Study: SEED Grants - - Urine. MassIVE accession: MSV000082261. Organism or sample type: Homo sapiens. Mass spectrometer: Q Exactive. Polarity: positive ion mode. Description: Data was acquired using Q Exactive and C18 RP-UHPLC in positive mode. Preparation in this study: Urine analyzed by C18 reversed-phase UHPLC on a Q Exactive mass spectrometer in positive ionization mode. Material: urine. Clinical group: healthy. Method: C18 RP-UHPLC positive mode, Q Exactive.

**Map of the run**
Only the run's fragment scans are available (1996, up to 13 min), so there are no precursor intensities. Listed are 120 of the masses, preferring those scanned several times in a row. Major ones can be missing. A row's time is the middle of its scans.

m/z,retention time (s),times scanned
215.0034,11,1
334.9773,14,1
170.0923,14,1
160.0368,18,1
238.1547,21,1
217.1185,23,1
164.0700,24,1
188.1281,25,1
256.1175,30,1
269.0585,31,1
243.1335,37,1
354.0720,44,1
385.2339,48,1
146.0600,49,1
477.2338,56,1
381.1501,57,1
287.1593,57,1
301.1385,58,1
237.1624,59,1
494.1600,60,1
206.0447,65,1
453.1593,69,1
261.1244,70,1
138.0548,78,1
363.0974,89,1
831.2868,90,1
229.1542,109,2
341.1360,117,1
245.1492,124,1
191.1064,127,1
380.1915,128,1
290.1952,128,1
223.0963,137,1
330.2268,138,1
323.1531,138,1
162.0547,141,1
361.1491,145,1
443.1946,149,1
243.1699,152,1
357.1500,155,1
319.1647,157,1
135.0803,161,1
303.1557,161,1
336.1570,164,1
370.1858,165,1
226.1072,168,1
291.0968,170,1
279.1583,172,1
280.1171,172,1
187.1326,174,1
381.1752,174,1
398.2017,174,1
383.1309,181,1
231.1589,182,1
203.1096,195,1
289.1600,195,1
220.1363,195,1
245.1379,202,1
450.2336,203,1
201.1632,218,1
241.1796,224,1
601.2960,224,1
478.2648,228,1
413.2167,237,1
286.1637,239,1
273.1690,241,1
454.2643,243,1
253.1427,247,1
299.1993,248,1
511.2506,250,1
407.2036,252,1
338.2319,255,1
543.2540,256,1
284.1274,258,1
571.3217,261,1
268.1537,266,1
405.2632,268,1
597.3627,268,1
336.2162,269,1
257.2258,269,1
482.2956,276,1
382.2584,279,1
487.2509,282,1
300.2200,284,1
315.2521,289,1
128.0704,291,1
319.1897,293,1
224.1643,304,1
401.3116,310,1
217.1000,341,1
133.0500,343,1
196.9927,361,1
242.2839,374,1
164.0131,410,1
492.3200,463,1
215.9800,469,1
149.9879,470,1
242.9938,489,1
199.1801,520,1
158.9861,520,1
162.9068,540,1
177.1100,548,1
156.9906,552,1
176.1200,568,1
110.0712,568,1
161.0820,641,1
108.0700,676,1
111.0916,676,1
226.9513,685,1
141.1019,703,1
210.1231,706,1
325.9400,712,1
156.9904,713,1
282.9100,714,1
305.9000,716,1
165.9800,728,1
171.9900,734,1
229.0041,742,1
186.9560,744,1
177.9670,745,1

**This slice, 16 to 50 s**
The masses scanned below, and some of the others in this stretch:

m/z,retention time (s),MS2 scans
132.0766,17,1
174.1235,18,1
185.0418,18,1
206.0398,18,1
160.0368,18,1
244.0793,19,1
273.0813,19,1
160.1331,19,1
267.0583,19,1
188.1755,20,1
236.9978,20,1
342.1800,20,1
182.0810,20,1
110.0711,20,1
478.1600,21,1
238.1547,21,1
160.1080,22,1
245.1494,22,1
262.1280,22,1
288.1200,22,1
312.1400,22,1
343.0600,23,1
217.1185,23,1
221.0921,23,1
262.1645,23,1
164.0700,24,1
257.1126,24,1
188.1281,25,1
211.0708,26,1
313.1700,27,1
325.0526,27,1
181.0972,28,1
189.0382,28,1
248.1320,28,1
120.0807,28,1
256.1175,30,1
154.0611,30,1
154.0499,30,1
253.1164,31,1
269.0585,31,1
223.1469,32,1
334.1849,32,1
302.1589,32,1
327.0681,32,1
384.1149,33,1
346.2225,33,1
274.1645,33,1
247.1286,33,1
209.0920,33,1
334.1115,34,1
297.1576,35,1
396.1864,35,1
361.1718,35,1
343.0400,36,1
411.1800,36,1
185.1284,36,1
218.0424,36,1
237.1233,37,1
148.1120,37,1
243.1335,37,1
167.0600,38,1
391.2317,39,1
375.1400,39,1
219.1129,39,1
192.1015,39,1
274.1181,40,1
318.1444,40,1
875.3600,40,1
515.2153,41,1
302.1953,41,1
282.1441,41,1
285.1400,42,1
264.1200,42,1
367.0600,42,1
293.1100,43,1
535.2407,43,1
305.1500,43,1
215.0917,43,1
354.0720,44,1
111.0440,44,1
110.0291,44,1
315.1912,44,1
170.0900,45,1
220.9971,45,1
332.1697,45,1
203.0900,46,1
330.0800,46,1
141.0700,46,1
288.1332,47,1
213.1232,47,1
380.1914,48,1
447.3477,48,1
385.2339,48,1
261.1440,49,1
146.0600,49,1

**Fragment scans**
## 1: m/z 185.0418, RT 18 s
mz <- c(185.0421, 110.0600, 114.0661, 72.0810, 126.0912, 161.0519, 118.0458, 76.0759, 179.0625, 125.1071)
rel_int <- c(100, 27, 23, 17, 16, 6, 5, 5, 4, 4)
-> Tentative composition C6H10NaO5+. A better scan would help confirm this.

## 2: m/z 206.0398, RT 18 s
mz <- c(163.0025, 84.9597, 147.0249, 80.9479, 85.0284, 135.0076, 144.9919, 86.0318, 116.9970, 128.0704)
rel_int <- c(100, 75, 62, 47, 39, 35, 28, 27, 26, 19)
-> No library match. No confident formula.

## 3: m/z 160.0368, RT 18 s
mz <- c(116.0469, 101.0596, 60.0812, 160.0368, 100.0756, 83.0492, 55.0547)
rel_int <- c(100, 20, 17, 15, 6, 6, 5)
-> Ion C7H7NNaO2+, likely [M+Na]+ of C7H7NO2; structure open.
Ranked candidates for C7H7NO2 [M+Na]+:
- 7% 2-Pyridylacetic acid, O=C(O)Cc1ccccn1
- 5% phenylcarbamic acid, O=C(O)Nc1ccccc1
- 88% other

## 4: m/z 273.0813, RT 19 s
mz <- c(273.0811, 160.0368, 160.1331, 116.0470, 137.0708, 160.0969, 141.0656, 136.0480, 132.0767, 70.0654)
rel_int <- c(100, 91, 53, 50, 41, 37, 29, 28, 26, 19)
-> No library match. No confident formula. By mass alone: 141.0656 C6H9N2O2+, 70.0654 C4H8N+. Commonly read as 70.0654 (proline immonium), though other structures fit.

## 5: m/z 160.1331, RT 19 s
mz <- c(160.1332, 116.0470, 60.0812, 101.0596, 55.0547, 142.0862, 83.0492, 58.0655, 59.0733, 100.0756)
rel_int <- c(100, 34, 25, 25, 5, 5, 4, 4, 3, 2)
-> The ion is C8H18NO2+.

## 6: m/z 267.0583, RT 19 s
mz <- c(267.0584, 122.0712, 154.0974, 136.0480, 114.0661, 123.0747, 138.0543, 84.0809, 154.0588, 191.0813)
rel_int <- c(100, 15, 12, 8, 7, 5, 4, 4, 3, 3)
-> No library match. No confident formula. By mass alone: 114.0661 C4H8N3O+, 84.0809 C5H10N+. Commonly read as 84.0809 (lysine or pipecolate immonium), though other structures fit.

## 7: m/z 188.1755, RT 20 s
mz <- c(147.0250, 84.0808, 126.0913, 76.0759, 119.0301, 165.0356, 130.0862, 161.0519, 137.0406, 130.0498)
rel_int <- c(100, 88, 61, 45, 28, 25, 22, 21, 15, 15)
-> Peaks explained: 84.0808 C5H10N+, 76.0759 C3H10NO+. The ion is C9H22N3O+. Some main peaks are unassigned, so the spectrum may be mixed.

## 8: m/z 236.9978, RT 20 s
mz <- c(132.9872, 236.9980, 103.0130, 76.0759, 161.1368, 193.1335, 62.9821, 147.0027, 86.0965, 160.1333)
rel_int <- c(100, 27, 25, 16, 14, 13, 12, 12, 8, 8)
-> Likely inorganic or metal-containing ion. A better scan would help confirm this.

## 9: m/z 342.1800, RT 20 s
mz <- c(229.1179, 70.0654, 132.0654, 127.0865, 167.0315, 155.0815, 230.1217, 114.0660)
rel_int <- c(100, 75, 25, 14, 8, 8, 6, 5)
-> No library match. No confident formula. By mass alone: 155.0815 C7H11N2O2+, 132.0654 C5H10NO3+, 127.0865 C6H11N2O+, 114.0660 C4H8N3O+, 70.0654 C4H8N+. Commonly read as 70.0654 (proline immonium), though other structures fit.

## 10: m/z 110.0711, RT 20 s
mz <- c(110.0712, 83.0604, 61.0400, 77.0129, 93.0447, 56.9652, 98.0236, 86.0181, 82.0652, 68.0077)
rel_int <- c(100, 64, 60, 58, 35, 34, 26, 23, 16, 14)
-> Ion C5H8N3+, likely [M+H]+ of C5H7N3; structure open.

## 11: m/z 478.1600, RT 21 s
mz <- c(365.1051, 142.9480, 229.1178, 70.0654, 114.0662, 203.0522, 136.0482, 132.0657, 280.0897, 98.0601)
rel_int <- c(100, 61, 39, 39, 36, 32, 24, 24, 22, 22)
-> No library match. No confident formula. By mass alone: 132.0657 C5H10NO3+, 98.0601 C5H8NO+, 70.0654 C4H8N+. Commonly read as 70.0654 (proline immonium), though other structures fit.

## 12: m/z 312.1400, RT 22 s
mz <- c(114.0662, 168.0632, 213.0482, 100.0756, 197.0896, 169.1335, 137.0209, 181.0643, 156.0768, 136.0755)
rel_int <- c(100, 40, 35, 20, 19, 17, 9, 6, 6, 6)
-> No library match. No confident formula. By mass alone: 114.0662 C4H8N3O+, 100.0756 C5H10NO+.

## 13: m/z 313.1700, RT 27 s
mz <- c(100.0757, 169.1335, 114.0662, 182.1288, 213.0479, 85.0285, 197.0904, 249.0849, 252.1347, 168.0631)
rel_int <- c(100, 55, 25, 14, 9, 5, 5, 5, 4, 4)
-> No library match. No confident formula. By mass alone: 169.1335 C9H17N2O+, 114.0662 C4H8N3O+, 100.0757 C5H10NO+, 85.0285 C4H5O2+.

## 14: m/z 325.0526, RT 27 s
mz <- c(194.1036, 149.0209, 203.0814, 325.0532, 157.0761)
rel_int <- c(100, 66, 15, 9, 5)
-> Tentative composition C12H14NaO9+. Another ion of the same compound would help confirm this. Some main peaks are unassigned, so the spectrum may be mixed.

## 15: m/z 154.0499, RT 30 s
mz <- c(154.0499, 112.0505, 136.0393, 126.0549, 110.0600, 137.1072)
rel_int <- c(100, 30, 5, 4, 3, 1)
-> Ion C7H8NO3+, likely [M+H]+ of C7H7NO3; structure open.

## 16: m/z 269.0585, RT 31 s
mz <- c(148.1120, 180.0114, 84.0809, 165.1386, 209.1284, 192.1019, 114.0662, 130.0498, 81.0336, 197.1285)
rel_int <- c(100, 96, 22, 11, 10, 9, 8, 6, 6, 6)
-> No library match. No confident formula. By mass alone: 130.0498 C5H8NO3+, 84.0809 C5H10N+, 81.0336 C5H5O+. Commonly read as 84.0809 (lysine or pipecolate immonium), though other structures fit.

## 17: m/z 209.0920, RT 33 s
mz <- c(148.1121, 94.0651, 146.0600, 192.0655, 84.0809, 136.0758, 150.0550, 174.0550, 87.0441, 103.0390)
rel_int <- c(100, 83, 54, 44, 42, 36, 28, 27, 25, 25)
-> Peaks explained: 192.0655 C10H10NO3+, 146.0600 C9H8NO+, 94.0651 C6H8N+. Kynurenine, Nc1ccccc1C(=O)CC(N)C(=O)O; C10H12N2O3, [M+H]+. No standard was run.
Ranked candidates for C10H12N2O3 [M+H]+:
- 93% Kynurenine, Nc1ccccc1C(=O)CC(N)C(=O)O
- 7% other

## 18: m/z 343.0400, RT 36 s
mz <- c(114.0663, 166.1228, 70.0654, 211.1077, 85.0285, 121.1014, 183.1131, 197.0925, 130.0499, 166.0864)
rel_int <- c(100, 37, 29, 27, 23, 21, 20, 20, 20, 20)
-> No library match. No confident formula. By mass alone: 130.0499 C5H8NO3+, 121.1014 C9H13+, 85.0285 C4H5O2+, 70.0654 C4H8N+. Commonly read as 70.0654 (proline immonium), though other structures fit.

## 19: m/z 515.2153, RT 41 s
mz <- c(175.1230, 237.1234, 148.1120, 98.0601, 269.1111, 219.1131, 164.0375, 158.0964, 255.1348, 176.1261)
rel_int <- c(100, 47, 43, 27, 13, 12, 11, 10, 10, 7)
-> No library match. No confident formula. By mass alone: 158.0964 C11H12N+, 148.1120 C10H14N+, 98.0601 C5H8NO+.

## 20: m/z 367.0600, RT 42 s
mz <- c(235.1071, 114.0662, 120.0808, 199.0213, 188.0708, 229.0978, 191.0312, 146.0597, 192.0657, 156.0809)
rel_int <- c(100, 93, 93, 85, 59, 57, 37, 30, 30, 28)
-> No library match. No confident formula. By mass alone: 156.0809 C11H10N+, 120.0808 C8H10N+, 114.0662 C4H8N3O+. Commonly read as 120.0808 (phenylalanine immonium), though other structures fit.

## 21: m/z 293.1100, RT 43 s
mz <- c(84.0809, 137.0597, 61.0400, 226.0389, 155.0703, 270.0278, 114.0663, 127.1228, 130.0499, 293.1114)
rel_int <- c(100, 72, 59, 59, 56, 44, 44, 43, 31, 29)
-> Tentative composition C12H18N2NaO5+. Another ion of the same compound would help confirm this.

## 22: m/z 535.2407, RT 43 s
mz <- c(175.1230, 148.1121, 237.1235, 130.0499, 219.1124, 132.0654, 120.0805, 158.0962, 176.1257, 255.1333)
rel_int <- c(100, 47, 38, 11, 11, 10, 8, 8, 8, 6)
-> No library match. No confident formula. By mass alone: 158.0962 C11H12N+, 148.1121 C10H14N+, 132.0654 C5H10NO3+, 130.0499 C5H8NO3+, 120.0805 C8H10N+.

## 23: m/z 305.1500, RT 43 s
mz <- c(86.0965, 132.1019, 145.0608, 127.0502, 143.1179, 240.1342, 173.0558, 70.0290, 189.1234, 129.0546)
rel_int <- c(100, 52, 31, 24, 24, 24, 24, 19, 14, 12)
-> Tentative composition C16H21N2O4+. Another ion of the same compound would help confirm this.

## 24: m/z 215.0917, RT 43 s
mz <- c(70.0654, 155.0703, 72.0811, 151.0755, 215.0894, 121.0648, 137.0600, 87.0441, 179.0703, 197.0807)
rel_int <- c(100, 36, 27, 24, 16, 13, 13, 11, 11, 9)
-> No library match. No confident formula. Precursor loses 2 H2O to 179.0703, C2H4O2 to 155.0703, CH2O2 + H2O to 151.0755. By mass alone: 155.0703 C8H11O3+, 121.0648 C8H9O+, 87.0441 C4H7O2+, 72.0811 C4H10N+, 70.0654 C4H8N+. Commonly read as 70.0654 (proline immonium), though other structures fit.

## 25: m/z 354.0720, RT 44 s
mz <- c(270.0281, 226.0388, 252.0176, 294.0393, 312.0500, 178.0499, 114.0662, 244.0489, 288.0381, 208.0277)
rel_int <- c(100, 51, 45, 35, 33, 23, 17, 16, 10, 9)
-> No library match. Candidate ion formulas, none certain: C17H12N3O6+ 0.60. Top candidate: [M+H]+ of C17H11N3O6. By mass alone: 114.0662 C4H8N3O+.

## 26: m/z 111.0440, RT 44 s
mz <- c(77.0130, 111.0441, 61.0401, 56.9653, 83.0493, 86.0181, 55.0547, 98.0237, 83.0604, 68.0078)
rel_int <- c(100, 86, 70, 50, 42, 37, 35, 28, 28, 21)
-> Ion C6H7O2+, likely [M+H]+ of C6H6O2; structure open.

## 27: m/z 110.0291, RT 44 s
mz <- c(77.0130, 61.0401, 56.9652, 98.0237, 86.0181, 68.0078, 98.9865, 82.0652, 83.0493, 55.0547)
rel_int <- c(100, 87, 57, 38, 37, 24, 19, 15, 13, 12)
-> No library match. No confident formula.

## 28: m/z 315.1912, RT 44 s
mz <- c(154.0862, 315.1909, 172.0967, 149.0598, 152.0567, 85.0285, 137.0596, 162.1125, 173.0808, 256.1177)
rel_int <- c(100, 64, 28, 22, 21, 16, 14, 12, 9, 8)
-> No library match. Candidate ion formulas, none certain: C15H27N2O5+ 0.44. By mass alone: 162.1125 C7H16NO3+, 154.0862 C8H12NO2+, 85.0285 C4H5O2+.

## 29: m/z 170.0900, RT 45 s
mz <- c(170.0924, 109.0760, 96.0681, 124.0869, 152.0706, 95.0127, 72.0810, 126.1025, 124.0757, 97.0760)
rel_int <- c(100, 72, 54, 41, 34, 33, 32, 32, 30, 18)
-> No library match. No confident formula. By mass alone: 72.0810 C4H10N+.

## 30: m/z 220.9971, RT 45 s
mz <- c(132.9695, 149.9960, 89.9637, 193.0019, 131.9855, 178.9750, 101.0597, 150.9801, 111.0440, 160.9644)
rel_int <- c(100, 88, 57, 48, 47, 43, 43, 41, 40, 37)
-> Likely inorganic or metal-containing ion.

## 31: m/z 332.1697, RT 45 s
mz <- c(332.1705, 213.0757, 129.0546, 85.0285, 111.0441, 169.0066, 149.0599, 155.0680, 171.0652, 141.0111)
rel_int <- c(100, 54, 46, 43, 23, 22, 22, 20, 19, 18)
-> Ion C15H26NO7+, likely [M+H]+ of C15H25NO7; structure open.

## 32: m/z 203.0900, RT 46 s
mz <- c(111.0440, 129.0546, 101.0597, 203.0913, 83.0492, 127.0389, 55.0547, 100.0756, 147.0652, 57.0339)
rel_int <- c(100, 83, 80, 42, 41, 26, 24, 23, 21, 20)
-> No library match. No confident formula. By mass alone: 129.0546 C6H9O3+, 127.0389 C6H7O3+, 111.0440 C6H7O2+, 101.0597 C5H9O2+, 83.0492 C5H7O+.

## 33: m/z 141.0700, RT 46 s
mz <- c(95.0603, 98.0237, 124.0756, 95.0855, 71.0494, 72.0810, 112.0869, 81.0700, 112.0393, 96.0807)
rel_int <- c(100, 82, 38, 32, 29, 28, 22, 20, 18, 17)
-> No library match. No confident formula.

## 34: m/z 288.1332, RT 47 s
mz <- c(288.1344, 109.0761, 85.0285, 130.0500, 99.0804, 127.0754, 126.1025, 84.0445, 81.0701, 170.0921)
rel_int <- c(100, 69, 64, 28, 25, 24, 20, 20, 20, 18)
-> Tentative composition C15H18N3O3+.

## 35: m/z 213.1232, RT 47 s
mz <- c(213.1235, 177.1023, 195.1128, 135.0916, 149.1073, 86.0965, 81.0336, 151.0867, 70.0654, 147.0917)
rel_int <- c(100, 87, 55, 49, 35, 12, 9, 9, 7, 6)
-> Ion C10H17N2O3+, likely [M+H]+ of C10H16N2O3; structure open. A better scan would help confirm this.

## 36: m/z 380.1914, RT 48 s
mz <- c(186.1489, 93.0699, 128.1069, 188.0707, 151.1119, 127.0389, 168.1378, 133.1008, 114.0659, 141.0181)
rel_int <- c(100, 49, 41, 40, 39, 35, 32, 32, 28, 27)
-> Tentative composition C16H30NO9+.

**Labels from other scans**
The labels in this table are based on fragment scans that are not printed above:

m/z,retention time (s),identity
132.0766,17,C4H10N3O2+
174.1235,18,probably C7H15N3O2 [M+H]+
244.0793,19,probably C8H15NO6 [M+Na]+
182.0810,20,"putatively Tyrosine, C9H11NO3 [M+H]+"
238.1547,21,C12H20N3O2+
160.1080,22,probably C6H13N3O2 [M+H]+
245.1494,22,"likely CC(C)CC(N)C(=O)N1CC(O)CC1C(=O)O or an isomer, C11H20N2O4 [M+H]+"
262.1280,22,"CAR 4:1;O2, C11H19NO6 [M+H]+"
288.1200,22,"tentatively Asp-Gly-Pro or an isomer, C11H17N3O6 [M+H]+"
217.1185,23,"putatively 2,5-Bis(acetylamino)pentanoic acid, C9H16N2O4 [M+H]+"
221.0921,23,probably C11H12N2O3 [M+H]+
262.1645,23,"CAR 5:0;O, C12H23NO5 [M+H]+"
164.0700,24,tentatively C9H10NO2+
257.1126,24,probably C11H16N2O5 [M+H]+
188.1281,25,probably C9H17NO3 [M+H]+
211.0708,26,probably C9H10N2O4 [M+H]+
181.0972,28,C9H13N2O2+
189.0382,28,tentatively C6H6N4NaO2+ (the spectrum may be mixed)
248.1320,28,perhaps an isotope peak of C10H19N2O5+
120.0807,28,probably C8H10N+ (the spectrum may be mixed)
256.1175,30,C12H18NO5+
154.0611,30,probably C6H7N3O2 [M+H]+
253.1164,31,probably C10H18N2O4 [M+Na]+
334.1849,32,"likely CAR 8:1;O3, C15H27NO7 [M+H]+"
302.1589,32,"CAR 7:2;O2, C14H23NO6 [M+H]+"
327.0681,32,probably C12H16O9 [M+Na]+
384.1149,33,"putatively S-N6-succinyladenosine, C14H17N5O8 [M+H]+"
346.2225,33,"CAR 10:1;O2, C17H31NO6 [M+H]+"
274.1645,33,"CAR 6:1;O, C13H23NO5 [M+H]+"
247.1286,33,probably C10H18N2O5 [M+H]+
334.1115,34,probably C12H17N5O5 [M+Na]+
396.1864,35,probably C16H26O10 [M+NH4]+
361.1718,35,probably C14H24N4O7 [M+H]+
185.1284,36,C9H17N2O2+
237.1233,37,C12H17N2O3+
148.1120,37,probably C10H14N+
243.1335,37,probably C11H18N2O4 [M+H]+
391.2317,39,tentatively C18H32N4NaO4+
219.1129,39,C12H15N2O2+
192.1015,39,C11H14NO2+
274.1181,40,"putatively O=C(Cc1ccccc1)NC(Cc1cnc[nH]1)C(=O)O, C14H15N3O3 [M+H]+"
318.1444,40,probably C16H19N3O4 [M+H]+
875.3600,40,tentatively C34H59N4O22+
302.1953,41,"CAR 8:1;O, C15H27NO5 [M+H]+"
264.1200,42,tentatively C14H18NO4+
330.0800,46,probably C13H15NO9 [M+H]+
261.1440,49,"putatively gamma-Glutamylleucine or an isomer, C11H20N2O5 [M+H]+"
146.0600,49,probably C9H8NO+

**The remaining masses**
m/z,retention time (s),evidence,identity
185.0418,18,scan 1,tentatively C6H10NaO5+
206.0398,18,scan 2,not assigned
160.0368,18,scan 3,probably C7H7NO2 [M+Na]+
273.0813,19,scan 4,not assigned
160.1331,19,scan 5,C8H18NO2+
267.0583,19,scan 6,not assigned
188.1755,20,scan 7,probably C9H22N3O+ (the spectrum may be mixed)
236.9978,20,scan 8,probably an inorganic or metal-containing ion
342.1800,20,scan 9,not assigned
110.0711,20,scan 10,probably C5H7N3 [M+H]+
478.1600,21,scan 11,not assigned
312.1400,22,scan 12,not assigned
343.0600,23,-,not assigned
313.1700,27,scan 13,not assigned
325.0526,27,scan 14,tentatively C12H14NaO9+ (the spectrum may be mixed)
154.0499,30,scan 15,probably C7H7NO3 [M+H]+
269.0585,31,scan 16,not assigned
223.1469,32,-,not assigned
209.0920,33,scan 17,"Kynurenine, C10H12N2O3 [M+H]+"
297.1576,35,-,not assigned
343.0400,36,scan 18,not assigned
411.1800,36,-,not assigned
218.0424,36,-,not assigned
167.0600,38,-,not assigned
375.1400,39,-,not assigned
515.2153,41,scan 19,not assigned
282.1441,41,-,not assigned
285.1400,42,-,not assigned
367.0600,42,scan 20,not assigned
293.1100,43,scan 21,tentatively C12H18N2NaO5+
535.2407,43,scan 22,not assigned
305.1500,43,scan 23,tentatively C16H21N2O4+
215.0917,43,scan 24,not assigned
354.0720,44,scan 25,not assigned
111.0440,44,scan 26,probably C6H6O2 [M+H]+
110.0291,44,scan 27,not assigned
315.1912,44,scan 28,not assigned
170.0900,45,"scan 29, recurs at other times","not assigned (perhaps background, or a peak's tail)"
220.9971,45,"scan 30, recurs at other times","probably an inorganic or metal-containing ion (perhaps background, or a peak's tail)"
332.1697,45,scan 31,probably C15H25NO7 [M+H]+
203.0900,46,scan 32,not assigned
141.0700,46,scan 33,not assigned
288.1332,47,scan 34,tentatively C15H18N3O3+
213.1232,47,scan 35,probably C10H16N2O3 [M+H]+
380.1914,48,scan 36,tentatively C16H30NO9+
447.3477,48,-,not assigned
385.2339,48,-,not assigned